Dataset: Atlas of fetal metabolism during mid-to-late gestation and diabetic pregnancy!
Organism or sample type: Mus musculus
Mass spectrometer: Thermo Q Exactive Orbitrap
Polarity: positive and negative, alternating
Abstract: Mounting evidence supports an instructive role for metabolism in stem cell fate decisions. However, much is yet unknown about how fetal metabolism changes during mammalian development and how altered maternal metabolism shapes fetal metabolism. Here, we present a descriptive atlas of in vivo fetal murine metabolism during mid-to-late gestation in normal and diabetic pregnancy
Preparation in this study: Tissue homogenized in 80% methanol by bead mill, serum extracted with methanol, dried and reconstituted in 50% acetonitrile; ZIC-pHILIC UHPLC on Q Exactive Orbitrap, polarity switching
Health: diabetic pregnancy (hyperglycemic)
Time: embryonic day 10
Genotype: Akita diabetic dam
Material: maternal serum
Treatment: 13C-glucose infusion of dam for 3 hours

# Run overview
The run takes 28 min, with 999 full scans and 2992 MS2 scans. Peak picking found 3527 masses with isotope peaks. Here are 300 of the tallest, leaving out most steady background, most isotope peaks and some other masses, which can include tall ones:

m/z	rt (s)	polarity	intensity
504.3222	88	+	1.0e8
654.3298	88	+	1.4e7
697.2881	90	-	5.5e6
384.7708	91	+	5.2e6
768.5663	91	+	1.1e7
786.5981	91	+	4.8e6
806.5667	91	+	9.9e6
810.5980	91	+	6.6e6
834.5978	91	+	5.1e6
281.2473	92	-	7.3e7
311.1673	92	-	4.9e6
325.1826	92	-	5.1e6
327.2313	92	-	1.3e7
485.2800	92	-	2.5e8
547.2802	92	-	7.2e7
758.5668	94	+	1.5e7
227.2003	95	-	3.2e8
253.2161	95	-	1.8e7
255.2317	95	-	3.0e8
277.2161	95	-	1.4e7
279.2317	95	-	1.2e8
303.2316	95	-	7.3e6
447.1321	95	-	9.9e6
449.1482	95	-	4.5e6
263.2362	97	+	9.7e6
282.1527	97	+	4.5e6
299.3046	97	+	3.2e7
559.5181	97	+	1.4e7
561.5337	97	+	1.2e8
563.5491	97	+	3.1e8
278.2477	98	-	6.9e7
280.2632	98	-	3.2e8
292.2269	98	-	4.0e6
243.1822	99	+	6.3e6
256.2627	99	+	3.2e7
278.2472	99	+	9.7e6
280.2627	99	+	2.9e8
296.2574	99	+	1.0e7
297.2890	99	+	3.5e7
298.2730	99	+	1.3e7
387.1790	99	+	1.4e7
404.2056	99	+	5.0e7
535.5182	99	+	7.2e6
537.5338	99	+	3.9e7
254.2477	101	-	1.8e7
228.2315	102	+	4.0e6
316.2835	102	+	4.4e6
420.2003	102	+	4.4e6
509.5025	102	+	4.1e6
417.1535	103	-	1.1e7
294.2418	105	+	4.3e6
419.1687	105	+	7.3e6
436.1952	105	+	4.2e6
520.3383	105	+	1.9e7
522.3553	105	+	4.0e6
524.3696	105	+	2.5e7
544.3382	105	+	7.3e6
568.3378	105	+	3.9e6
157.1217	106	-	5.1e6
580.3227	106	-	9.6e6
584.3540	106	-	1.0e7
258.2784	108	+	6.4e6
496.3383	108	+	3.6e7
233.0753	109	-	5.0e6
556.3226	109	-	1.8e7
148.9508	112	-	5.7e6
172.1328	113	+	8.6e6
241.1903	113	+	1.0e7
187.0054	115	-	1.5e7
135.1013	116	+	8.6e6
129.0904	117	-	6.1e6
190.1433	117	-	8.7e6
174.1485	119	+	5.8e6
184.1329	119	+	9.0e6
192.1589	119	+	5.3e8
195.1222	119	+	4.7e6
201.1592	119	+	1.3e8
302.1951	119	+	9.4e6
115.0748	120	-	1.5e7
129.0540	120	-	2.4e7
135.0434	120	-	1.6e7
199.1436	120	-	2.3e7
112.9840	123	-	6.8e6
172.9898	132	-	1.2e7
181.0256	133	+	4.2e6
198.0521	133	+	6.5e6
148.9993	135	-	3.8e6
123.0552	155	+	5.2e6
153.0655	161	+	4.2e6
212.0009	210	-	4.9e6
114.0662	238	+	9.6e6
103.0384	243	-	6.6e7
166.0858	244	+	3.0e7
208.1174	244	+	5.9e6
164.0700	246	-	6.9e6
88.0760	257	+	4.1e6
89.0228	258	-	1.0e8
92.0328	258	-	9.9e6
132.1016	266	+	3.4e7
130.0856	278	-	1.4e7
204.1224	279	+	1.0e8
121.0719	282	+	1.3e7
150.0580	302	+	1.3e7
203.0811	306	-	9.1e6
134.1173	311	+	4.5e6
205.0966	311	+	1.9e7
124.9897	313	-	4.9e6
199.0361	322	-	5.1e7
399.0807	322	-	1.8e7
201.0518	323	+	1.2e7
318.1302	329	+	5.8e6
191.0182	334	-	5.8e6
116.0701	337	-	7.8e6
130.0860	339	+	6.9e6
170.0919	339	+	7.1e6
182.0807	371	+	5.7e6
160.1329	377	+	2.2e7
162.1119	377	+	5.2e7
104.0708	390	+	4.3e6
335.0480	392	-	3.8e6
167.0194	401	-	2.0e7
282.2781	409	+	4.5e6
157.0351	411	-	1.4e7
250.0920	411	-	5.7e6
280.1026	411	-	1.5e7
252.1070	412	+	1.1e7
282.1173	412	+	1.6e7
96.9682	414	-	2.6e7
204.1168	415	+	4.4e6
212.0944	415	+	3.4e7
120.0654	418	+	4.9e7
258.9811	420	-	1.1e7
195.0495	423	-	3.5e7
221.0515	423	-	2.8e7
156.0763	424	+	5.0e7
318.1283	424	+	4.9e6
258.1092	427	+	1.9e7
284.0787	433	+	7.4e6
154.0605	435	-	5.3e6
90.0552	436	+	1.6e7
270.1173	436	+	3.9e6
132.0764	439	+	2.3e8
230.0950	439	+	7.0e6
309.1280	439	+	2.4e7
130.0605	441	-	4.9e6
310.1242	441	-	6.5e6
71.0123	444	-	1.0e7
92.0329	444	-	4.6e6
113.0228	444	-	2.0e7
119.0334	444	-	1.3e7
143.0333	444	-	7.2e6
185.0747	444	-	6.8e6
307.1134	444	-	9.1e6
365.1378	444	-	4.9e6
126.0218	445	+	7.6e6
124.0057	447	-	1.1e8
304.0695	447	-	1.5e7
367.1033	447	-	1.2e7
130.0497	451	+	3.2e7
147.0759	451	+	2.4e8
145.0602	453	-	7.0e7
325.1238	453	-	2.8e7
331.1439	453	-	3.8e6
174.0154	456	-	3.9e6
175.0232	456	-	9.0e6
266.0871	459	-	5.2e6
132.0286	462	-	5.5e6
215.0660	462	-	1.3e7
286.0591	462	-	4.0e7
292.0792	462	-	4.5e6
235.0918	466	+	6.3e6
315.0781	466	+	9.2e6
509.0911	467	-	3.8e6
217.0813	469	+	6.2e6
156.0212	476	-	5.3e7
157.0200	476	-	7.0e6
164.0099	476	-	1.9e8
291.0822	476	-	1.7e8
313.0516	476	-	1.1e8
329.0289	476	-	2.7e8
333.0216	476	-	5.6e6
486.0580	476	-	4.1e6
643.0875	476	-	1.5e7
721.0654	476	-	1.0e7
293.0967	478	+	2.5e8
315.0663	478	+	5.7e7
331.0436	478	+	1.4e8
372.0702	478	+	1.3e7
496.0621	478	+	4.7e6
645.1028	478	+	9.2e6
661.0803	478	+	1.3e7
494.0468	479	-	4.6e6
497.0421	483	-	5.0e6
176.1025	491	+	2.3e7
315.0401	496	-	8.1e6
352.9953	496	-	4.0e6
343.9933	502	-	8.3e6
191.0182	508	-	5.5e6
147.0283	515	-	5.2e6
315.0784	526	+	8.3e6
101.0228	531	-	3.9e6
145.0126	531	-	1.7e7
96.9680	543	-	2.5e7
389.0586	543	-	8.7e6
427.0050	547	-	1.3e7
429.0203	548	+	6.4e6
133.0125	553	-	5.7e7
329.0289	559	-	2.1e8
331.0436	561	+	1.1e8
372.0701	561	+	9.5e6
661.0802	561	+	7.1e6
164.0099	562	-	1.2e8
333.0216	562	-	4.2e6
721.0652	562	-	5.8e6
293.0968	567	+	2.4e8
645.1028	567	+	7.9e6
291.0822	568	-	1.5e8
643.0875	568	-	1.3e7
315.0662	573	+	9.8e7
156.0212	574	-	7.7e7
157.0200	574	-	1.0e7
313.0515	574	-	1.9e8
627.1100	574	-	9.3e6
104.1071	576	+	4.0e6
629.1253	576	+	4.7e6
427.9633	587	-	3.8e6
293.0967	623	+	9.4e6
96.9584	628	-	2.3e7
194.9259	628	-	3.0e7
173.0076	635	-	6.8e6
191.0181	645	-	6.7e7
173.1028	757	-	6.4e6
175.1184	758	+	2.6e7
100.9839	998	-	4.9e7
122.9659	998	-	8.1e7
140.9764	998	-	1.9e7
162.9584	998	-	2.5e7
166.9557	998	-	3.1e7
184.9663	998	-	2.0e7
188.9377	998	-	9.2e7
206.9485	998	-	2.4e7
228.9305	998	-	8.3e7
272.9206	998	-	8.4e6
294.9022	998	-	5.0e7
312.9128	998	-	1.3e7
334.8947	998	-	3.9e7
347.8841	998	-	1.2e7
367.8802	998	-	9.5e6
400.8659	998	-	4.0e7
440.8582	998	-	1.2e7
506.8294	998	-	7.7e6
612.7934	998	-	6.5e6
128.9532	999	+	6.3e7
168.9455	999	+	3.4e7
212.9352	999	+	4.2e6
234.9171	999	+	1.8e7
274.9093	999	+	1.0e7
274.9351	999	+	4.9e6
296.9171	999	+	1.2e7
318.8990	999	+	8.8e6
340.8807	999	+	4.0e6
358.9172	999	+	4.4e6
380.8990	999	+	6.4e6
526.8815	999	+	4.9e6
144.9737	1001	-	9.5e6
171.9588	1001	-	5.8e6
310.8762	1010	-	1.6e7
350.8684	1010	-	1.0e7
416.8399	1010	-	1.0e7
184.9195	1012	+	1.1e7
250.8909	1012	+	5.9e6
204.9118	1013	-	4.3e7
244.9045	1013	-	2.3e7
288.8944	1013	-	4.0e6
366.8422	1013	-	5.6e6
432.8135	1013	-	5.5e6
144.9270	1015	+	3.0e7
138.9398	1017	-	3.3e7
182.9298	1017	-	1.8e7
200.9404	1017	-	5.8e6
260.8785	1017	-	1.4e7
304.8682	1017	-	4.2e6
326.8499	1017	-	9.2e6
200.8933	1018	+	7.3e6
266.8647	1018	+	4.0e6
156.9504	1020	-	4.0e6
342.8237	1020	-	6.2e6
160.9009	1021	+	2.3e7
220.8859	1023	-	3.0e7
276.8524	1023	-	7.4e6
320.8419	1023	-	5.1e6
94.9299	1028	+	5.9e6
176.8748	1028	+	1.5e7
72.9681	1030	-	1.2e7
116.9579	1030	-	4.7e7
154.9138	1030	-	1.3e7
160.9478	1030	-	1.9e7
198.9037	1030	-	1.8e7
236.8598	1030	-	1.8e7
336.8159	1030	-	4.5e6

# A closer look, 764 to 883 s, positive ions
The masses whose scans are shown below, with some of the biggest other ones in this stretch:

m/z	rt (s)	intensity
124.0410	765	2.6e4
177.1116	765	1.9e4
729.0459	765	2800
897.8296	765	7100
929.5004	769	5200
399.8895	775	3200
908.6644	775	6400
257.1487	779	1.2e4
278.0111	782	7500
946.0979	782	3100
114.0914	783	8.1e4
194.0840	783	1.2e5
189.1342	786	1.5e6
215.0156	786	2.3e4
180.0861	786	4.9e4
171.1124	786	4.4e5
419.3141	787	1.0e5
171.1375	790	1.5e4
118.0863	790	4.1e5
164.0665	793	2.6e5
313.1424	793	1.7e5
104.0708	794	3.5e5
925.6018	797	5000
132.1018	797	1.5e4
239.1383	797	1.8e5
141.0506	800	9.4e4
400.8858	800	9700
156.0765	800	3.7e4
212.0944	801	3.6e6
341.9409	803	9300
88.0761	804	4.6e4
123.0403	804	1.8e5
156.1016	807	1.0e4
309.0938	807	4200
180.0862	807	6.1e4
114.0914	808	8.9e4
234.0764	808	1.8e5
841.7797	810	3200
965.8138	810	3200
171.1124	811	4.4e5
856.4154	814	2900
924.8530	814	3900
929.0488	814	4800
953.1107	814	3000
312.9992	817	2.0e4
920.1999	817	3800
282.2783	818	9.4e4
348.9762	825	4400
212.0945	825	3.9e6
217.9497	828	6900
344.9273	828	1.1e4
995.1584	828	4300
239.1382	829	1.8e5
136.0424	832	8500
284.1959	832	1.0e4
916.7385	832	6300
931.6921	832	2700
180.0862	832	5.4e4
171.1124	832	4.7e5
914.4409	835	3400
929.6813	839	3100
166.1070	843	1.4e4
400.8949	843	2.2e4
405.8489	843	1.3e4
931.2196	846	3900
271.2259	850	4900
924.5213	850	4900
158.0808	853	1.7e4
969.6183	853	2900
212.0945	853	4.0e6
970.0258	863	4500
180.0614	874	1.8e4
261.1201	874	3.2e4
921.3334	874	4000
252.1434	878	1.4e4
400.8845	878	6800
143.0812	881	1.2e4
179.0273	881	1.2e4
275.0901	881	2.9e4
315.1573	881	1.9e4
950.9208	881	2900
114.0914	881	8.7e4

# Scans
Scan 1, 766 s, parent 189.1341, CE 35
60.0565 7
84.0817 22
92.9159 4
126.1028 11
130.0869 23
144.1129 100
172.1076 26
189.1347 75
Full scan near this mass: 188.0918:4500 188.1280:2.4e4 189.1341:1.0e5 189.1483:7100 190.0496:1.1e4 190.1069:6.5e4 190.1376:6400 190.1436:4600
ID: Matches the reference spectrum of Homoarginine. Formula C7H16N4O2, ion [M+H]+, structure C(CCC(N)C(=O)O)CNC(=N)N. (Organic acids and derivatives > Carboxylic acids and derivatives).
Peaks: 84.0817 C5H10N+ loss of C2H7N3O2; 126.1028 C6H12N3+ loss of CH5NO2; 130.0869 C6H12NO2+ from *CCCCC(N)C(=O)O; 144.1129 C6H14N3O+ loss of CH3NO; 172.1076 C7H14N3O2+ loss of NH3; 189.1347 C7H17N4O2+ precursor

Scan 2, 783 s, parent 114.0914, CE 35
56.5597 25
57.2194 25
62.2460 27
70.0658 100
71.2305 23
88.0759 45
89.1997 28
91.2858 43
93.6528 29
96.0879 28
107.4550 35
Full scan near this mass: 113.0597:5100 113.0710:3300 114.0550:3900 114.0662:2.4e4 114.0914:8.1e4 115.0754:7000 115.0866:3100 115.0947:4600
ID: Ion C6H12NO+, likely [M+H]+ of C6H11NO; structure open. Much of the strong signal is not assigned to this ion.

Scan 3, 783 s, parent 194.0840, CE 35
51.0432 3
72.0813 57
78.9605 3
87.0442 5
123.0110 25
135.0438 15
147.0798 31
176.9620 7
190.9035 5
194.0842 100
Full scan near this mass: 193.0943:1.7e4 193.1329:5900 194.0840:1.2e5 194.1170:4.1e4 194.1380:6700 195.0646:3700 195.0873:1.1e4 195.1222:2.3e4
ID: Ion formula probably C7H16NO3S+.
Peaks: 72.0813 C4H10N+ loss of C3H6O3S; 87.0442 C4H7O2+ loss of C3H9NOS; 123.0110 C3H7O3S+ loss of C4H9N; 194.0842 C7H16NO3S+ precursor

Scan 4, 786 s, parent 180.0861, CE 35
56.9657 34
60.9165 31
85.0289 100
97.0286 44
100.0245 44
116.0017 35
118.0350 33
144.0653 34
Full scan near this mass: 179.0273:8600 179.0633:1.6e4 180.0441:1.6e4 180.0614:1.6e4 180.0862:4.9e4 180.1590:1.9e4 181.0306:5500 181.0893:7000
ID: Composition C6H14NO5+; not identified further.
Structure candidates for C6H13NO5 [M+H]+, most likely first: 22% 2-amino-6-(hydroxymethyl)oxane-3,4,5-triol, NC1OC(CO)C(O)C(O)C1O; 78% not listed
Peaks: 85.0289 C4H5O2+; 97.0286 C5H5O2+; 144.0653 C6H10NO3+ loss of 2 H2O

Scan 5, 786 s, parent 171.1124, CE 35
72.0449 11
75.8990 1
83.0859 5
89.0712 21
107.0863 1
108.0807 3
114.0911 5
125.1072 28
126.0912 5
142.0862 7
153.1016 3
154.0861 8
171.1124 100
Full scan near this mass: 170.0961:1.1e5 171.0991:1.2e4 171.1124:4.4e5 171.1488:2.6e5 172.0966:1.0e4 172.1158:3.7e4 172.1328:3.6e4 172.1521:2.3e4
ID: Composition C8H15N2O2+; not identified further.
Structure candidates for C8H14N2O2 [M+H]+, most likely first: 10% 1,5-diazecane-2,6-dione, O=C1CCCCNC(=O)CCN1; 90% not listed
Peaks: 72.0449 C3H6NO+ loss of C5H9NO; 83.0859 C6H11+ loss of C2H4N2O2; 89.0712 C3H9N2O+ loss of C5H6O; 108.0807 C7H10N+ loss of CH5NO2; 114.0911 C6H12NO+ loss of C2H3NO; 125.1072 C7H13N2+ loss of CH2O2; 126.0912 C7H12NO+ loss of CH3NO; 142.0862 C7H12NO2+ loss of CH3N; 153.1016 C8H13N2O+ loss of H2O; 154.0861 C8H12NO2+ loss of NH3; 171.1124 C8H15N2O2+ precursor

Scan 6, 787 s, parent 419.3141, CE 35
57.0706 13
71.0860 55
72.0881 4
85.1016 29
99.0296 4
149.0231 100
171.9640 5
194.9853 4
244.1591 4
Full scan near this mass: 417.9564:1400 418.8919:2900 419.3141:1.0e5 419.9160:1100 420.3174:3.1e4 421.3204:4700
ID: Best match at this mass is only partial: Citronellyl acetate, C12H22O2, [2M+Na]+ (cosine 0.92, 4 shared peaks). Tentative formulas, best first: C26H43O4+ 0.86. Under C26H43O4+: peaks explained: 149.0231 C8H5O3+, 85.1016 C6H13+, 71.0860 C5H11+, 57.0706 C4H9+.

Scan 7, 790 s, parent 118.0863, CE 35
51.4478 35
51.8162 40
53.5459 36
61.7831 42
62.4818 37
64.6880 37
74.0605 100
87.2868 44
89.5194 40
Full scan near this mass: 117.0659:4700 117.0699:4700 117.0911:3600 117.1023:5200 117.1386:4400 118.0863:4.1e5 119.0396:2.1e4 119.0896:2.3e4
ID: Composition C5H12NO2+; not identified further. A better scan would help confirm this. Much of the strong signal is not assigned to this ion.

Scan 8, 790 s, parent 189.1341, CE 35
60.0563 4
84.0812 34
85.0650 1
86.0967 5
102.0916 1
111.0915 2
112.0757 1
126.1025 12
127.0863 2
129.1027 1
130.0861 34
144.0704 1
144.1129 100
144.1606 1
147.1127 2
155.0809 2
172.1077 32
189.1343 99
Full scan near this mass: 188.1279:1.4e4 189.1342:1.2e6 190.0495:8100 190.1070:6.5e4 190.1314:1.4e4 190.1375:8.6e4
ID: Level 2: Homoarginine | C7H16N4O2 | [M+H]+ | N=C(N)NCCCCC(N)C(=O)O. Class: Organic acids and derivatives / Carboxylic acids and derivatives.
Peaks: 84.0812 C5H10N+ loss of C2H7N3O2; 85.0650 C5H9O+ loss of C2H8N4O; 86.0967 C5H12N+ loss of C2H5N3O2; 102.0916 C5H12NO+ loss of C2H5N3O; 111.0915 C6H11N2+ loss of CH6N2O2; 112.0757 C6H10NO+ loss of CH7N3O; 126.1025 C6H12N3+ loss of CH5NO2; 127.0863 C6H11N2O+ loss of CH6N2O; 129.1027 C6H13N2O+ loss of CH4N2O; 130.0861 C6H12NO2+ from *CCCCC(N)C(=O)O; 144.1129 C6H14N3O+ loss of CH3NO; 147.1127 C6H15N2O2+ loss of CH2N2; 172.1077 C7H14N3O2+ loss of NH3; 189.1343 C7H17N4O2+ precursor

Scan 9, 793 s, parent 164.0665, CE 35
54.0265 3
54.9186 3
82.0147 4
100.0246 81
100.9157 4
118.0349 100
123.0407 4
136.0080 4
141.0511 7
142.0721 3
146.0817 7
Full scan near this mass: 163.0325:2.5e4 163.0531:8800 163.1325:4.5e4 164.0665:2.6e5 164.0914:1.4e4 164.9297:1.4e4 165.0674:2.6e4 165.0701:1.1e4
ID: Likely magnesium adduct ion: MgC6H10N3O+.

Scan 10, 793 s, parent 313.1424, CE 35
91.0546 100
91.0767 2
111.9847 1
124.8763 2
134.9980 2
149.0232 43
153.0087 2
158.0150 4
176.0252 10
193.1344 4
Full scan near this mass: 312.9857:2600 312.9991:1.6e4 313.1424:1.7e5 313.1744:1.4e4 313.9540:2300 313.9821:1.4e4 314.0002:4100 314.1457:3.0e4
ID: Likely Benzyl butyl phthalate, CCCCOC(=O)c1ccccc1C(=O)OCc1ccccc1 or a close isomer (C19H20O4, [M+H]+). Class: Benzene and substituted derivatives.
Peaks: 91.0546 C7H7+; 149.0232 C8H5O3+ loss of C11H16O

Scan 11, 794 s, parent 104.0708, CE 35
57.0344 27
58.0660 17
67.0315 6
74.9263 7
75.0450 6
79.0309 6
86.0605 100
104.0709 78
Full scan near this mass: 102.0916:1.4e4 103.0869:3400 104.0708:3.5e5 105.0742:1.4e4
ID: Tentatively 3-aminoisobutanoic acid, CC(CN)C(=O)O (C4H9NO2, [M+H]+).
Structure candidates for C4H9NO2 [M+H]+, most likely first: 62% 3-aminoisobutanoic acid, CC(CN)C(=O)O; 38% not listed
Peaks: 57.0344 C3H5O+ loss of CH5NO; 58.0660 C3H8N+ loss of CH2O2; 75.0450 C3H7O2+ loss of CH3N; 86.0605 C4H8NO+ loss of H2O; 104.0709 C4H10NO2+ precursor

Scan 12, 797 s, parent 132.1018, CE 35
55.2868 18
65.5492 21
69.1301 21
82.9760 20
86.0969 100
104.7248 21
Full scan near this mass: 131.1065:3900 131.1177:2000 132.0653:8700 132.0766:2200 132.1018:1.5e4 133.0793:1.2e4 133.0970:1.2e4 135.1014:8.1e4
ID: Composition C6H14NO2+; not identified further. A better scan would help confirm this. Much of the strong signal is not assigned to this ion.

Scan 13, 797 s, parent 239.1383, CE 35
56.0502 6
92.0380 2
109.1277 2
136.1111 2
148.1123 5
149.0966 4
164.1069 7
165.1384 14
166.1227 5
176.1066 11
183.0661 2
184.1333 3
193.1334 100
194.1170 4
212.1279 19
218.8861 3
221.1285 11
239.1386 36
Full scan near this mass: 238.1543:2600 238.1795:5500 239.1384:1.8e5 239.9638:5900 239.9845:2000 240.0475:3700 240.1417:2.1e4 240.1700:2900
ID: Composition C12H19N2O3+; not identified further. Class: Carboxylic acids and derivatives.
Structure candidates for C12H18N2O3 [M+H]+, most likely first: 4% O=C(O)C1C2CNCC(C2)C2CCCC(=O)N21; 4% 2-amino-6-(2-formyl-5-methylpyrrol-1-yl)hexanoic acid, Cc1ccc(C=O)n1CCCCC(N)C(=O)O (in silico); 3% O=C(O)C1CC2(CN1)CC1(CCCC1)NC2=O; 89% not listed
Peaks: 56.0502 C3H6N+ loss of C9H13NO3; 148.1123 C10H14N+ loss of C2H5NO3; 164.1069 C10H14NO+ loss of C2H5NO2; 165.1384 C10H17N2+ loss of C2H2O3; 166.1227 C10H16NO+ loss of C2H3NO2; 176.1066 C11H14NO+ loss of CH5NO2; 193.1334 C11H17N2O+ loss of CH2O2; 212.1279 C11H18NO3+ loss of HCN; 221.1285 C12H17N2O2+ loss of H2O; 239.1386 C12H19N2O3+ precursor

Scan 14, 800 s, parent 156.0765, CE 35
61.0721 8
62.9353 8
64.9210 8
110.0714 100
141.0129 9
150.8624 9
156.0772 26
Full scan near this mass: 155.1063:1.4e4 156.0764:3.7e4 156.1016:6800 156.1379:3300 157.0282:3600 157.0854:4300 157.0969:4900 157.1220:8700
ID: Ion C6H10N3O2+, likely [M+H]+ of C6H9N3O2; structure open.
Structure candidates for C6H9N3O2 [M+H]+, most likely first: 46% histidine, NC(Cc1c[nH]cn1)C(=O)O; 4% Cc1ncc(N)n1CC(=O)O (in silico); 50% not listed
Peaks: 110.0714 C5H8N3+ loss of CH2O2; 156.0772 C6H10N3O2+ precursor

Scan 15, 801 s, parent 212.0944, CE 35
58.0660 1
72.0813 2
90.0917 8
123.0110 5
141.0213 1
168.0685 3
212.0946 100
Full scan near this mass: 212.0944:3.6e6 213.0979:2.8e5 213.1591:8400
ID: Composition C7H18NO4S+; not identified further. Class: Organic sulfonic acids and derivatives.
Peaks: 58.0660 C3H8N+ loss of C4H10O4S; 72.0813 C4H10N+ loss of C3H8O4S; 90.0917 C4H12NO+ loss of C3H6O3S; 123.0110 C3H7O3S+ loss of C4H11NO; 141.0213 C3H9O4S+ loss of C4H9N; 168.0685 C5H14NO3S+ loss of C2H4O; 212.0946 C7H18NO4S+ precursor

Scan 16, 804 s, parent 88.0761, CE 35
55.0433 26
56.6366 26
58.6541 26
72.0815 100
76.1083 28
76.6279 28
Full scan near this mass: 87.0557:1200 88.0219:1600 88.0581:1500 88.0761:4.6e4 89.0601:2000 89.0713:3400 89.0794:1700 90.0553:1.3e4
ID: Composition C4H10NO+; not identified further. A better scan would help confirm this. Much of the strong signal is not assigned to this ion.

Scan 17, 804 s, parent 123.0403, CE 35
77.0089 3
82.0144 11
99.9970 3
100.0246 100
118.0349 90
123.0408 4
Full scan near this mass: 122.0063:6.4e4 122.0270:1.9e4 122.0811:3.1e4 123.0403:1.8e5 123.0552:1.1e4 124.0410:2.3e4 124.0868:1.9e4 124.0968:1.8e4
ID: Likely magnesium adduct ion: MgC4H7N2O+.

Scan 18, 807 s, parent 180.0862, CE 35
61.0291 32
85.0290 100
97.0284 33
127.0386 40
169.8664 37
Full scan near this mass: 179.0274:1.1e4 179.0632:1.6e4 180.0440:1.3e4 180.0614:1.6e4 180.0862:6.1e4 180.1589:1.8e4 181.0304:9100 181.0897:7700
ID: Composition C6H14NO5+; not identified further.
Peaks: 61.0291 C2H5O2+ loss of C4H9NO3; 85.0290 C4H5O2+; 97.0284 C5H5O2+; 127.0386 C6H7O3+ loss of 2 H2O + NH3

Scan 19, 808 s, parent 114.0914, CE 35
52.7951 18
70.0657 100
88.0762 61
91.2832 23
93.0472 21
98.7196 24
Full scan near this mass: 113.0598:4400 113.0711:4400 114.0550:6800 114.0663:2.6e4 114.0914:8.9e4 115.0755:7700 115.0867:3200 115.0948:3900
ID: Ion formula probably C6H12NO+.
Peaks: 70.0657 C4H8N+ loss of C2H4O; 88.0762 C4H10NO+ loss of C2H2

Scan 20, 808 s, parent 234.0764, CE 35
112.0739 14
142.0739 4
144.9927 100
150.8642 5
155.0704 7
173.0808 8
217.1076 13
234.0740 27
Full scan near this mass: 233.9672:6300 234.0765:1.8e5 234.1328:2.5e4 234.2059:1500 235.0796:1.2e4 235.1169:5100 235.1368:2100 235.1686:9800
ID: Tentatively C[N+](C)(CCO)CCCS(=O)(=O)[O-] (C7H17NO4S, [M+Na]+).
Structure candidates for C7H17NO4S [M+Na]+, most likely first: 59% C[N+](C)(CCO)CCCS(=O)(=O)[O-]; 41% not listed
Peaks: 112.0739 C4H11NNaO+ loss of C3H6O3S; 144.9927 C3H6NaO3S+ loss of C4H11NO

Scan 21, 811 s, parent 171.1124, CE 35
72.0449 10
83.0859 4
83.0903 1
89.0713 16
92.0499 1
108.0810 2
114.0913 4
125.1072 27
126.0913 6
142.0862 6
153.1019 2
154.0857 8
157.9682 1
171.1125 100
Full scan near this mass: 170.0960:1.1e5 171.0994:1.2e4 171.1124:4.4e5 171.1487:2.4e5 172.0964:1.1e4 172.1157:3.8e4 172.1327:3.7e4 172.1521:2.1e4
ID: Composition C8H15N2O2+; not identified further.
Peaks: 72.0449 C3H6NO+ loss of C5H9NO; 83.0859 C6H11+ loss of C2H4N2O2; 89.0713 C3H9N2O+ loss of C5H6O; 108.0810 C7H10N+ loss of CH5NO2; 114.0913 C6H12NO+ loss of C2H3NO; 125.1072 C7H13N2+ loss of CH2O2; 126.0913 C7H12NO+ loss of CH3NO; 142.0862 C7H12NO2+ loss of CH3N; 153.1019 C8H13N2O+ loss of H2O; 154.0857 C8H12NO2+ loss of NH3; 171.1125 C8H15N2O2+ precursor

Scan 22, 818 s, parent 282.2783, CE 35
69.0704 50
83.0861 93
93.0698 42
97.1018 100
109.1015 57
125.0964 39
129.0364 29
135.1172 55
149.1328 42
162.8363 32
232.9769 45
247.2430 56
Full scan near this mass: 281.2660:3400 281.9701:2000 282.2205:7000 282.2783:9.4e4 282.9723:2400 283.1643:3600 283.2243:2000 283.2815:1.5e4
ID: Composition C18H36NO+; not identified further. Class: Fatty Acyls.
Peaks: 69.0704 C5H9+; 83.0861 C6H11+ loss of C12H25NO; 93.0698 C7H9+; 97.1018 C7H13+ loss of C11H23NO; 109.1015 C8H13+ loss of C10H23NO; 125.0964 C8H13O+ loss of C10H23N; 135.1172 C10H15+; 149.1328 C11H17+; 247.2430 C18H31+ loss of H2O + NH3

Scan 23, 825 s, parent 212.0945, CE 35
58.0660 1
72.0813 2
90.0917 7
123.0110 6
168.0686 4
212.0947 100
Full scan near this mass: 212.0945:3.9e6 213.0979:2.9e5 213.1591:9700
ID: Composition C7H18NO4S+; not identified further. Class: Organic sulfonic acids and derivatives.
Peaks: 58.0660 C3H8N+ loss of C4H10O4S; 72.0813 C4H10N+ loss of C3H8O4S; 90.0917 C4H12NO+ loss of C3H6O3S; 123.0110 C3H7O3S+ loss of C4H11NO; 168.0686 C5H14NO3S+ loss of C2H4O; 212.0947 C7H18NO4S+ precursor

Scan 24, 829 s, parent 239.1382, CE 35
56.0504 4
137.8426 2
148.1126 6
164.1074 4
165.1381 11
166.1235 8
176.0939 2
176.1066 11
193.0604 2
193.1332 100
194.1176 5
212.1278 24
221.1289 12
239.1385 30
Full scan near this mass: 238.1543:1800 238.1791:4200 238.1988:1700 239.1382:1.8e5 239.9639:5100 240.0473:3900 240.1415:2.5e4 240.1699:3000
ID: Composition C12H19N2O3+; not identified further. Class: Carboxylic acids and derivatives.
Structure candidates for C12H18N2O3 [M+H]+, most likely first: 4% O=C(O)C1C2CNCC(C2)C2CCCC(=O)N21; 4% 2-amino-6-(2-formyl-5-methylpyrrol-1-yl)hexanoic acid, Cc1ccc(C=O)n1CCCCC(N)C(=O)O (in silico); 3% O=C(O)C1CC2(CN1)CC1(CCCC1)NC2=O; 89% not listed
Peaks: 56.0504 C3H6N+ loss of C9H13NO3; 148.1126 C10H14N+ loss of C2H5NO3; 164.1074 C10H14NO+ loss of C2H5NO2; 165.1381 C10H17N2+ loss of C2H2O3; 166.1235 C10H16NO+ loss of C2H3NO2; 176.1066 C11H14NO+ loss of CH5NO2; 193.1332 C11H17N2O+ loss of CH2O2; 194.1176 C11H16NO2+ loss of CH3NO; 212.1278 C11H18NO3+ loss of HCN; 221.1289 C12H17N2O2+ loss of H2O; 239.1385 C12H19N2O3+ precursor

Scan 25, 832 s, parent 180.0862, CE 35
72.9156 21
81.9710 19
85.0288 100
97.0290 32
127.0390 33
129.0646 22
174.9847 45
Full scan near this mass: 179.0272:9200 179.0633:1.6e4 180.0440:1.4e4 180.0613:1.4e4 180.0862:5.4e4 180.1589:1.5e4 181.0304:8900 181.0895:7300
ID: Composition C6H14NO5+; not identified further.
Peaks: 85.0288 C4H5O2+; 97.0290 C5H5O2+; 127.0390 C6H7O3+ loss of 2 H2O + NH3

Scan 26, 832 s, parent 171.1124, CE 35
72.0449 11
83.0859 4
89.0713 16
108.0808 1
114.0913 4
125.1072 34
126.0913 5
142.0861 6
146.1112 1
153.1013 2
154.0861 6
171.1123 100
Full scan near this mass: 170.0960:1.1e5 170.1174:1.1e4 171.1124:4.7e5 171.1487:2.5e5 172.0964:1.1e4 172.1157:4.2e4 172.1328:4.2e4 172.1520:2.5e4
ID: Composition C8H15N2O2+; not identified further.
Structure candidates for C8H14N2O2 [M+H]+, most likely first: 10% 1,5-diazecane-2,6-dione, O=C1CCCCNC(=O)CCN1; 90% not listed
Peaks: 72.0449 C3H6NO+ loss of C5H9NO; 83.0859 C6H11+ loss of C2H4N2O2; 89.0713 C3H9N2O+ loss of C5H6O; 108.0808 C7H10N+ loss of CH5NO2; 114.0913 C6H12NO+ loss of C2H3NO; 125.1072 C7H13N2+ loss of CH2O2; 126.0913 C7H12NO+ loss of CH3NO; 142.0861 C7H12NO2+ loss of CH3N; 153.1013 C8H13N2O+ loss of H2O; 154.0861 C8H12NO2+ loss of NH3; 171.1123 C8H15N2O2+ precursor

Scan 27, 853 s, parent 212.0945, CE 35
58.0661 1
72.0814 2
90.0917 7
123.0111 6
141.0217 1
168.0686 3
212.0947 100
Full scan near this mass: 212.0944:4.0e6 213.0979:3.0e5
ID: Composition C7H18NO4S+; not identified further. Class: Organic sulfonic acids and derivatives.
Peaks: 58.0661 C3H8N+ loss of C4H10O4S; 72.0814 C4H10N+ loss of C3H8O4S; 90.0917 C4H12NO+ loss of C3H6O3S; 123.0111 C3H7O3S+ loss of C4H11NO; 141.0217 C3H9O4S+ loss of C4H9N; 168.0686 C5H14NO3S+ loss of C2H4O; 212.0947 C7H18NO4S+ precursor

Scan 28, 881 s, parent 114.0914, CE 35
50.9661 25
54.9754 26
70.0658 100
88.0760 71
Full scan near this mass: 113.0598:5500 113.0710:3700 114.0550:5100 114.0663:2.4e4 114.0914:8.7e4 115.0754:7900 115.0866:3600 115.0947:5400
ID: Composition C6H12NO+; not identified further.
Structure candidates for C6H11NO [M+H]+, most likely first: 14% 2,4,5-trimethyl-2,5-dihydro-1,3-oxazole, CC1=NC(C)OC1C; 86% not listed
Peaks: 70.0658 C4H8N+ loss of C2H4O; 88.0760 C4H10NO+ loss of C2H2

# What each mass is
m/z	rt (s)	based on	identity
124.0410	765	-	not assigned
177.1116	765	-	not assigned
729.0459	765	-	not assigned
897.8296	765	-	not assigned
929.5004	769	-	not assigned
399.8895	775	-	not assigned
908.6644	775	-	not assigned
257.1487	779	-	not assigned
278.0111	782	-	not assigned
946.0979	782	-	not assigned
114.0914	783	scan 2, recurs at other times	probably C6H11NO [M+H]+ (the spectrum may be mixed) (perhaps background, or a peak's tail)
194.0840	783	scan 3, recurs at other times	tentatively C7H16NO3S+ (perhaps background, or a peak's tail)
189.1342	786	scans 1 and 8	putatively Homoarginine, C7H16N4O2 [M+H]+
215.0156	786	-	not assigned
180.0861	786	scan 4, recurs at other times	C6H14NO5+ (perhaps background, or a peak's tail)
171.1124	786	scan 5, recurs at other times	C8H15N2O2+ (perhaps background, or a peak's tail)
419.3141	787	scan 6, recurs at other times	not assigned (perhaps background, or a peak's tail)
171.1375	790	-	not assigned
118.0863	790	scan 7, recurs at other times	probably C5H12NO2+ (the spectrum may be mixed) (perhaps background, or a peak's tail)
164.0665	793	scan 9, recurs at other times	probably a magnesium adduct ion (perhaps background, or a peak's tail)
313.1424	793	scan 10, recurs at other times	likely Benzyl butyl phthalate or an isomer, C19H20O4 [M+H]+, usually a lab contaminant (perhaps background, or a peak's tail)
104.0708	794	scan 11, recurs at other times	tentatively 3-aminoisobutanoic acid, C4H9NO2 [M+H]+ (perhaps background, or a peak's tail)
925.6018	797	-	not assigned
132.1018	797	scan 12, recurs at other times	probably C6H14NO2+ (the spectrum may be mixed) (perhaps background, or a peak's tail)
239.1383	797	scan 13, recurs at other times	C12H19N2O3+ (perhaps background, or a peak's tail)
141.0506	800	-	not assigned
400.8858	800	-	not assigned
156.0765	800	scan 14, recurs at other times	probably C6H9N3O2 [M+H]+ (perhaps background, or a peak's tail)
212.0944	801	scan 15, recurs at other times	C7H18NO4S+ (perhaps background, or a peak's tail)
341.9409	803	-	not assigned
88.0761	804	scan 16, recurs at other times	probably C4H10NO+ (the spectrum may be mixed) (perhaps background, or a peak's tail)
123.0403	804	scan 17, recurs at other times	probably a magnesium adduct ion (perhaps background, or a peak's tail)
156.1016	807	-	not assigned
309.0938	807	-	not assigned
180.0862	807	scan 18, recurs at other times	C6H14NO5+ (perhaps background, or a peak's tail)
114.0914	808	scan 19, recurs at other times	tentatively C6H12NO+ (perhaps background, or a peak's tail)
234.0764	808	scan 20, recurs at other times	tentatively C[N+](C)(CCO)CCCS(=O)(=O)[O-], C7H17NO4S [M+Na]+, usually a lab contaminant (perhaps background, or a peak's tail)
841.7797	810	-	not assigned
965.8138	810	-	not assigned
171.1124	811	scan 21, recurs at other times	C8H15N2O2+ (perhaps background, or a peak's tail)
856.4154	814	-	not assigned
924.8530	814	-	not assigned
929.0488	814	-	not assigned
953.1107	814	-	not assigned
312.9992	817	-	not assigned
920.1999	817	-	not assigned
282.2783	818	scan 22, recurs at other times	C18H36NO+ (perhaps background, or a peak's tail)
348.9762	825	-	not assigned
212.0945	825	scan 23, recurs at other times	C7H18NO4S+ (perhaps background, or a peak's tail)
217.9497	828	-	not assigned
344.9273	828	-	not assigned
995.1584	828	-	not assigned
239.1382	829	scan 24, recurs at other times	C12H19N2O3+ (perhaps background, or a peak's tail)
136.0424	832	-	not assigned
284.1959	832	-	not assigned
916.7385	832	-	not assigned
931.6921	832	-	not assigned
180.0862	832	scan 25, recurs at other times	C6H14NO5+ (perhaps background, or a peak's tail)
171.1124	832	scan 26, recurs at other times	C8H15N2O2+ (perhaps background, or a peak's tail)
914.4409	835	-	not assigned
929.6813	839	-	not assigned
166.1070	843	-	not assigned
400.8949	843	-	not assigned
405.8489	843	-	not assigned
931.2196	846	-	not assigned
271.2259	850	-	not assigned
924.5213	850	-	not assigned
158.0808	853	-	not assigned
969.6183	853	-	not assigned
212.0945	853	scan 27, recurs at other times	C7H18NO4S+ (perhaps background, or a peak's tail)
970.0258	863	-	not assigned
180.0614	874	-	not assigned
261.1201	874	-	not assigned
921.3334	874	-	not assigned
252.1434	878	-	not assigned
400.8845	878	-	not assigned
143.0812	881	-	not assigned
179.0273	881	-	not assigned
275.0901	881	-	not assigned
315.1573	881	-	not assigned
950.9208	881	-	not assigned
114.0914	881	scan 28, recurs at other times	C6H12NO+ (perhaps background, or a peak's tail)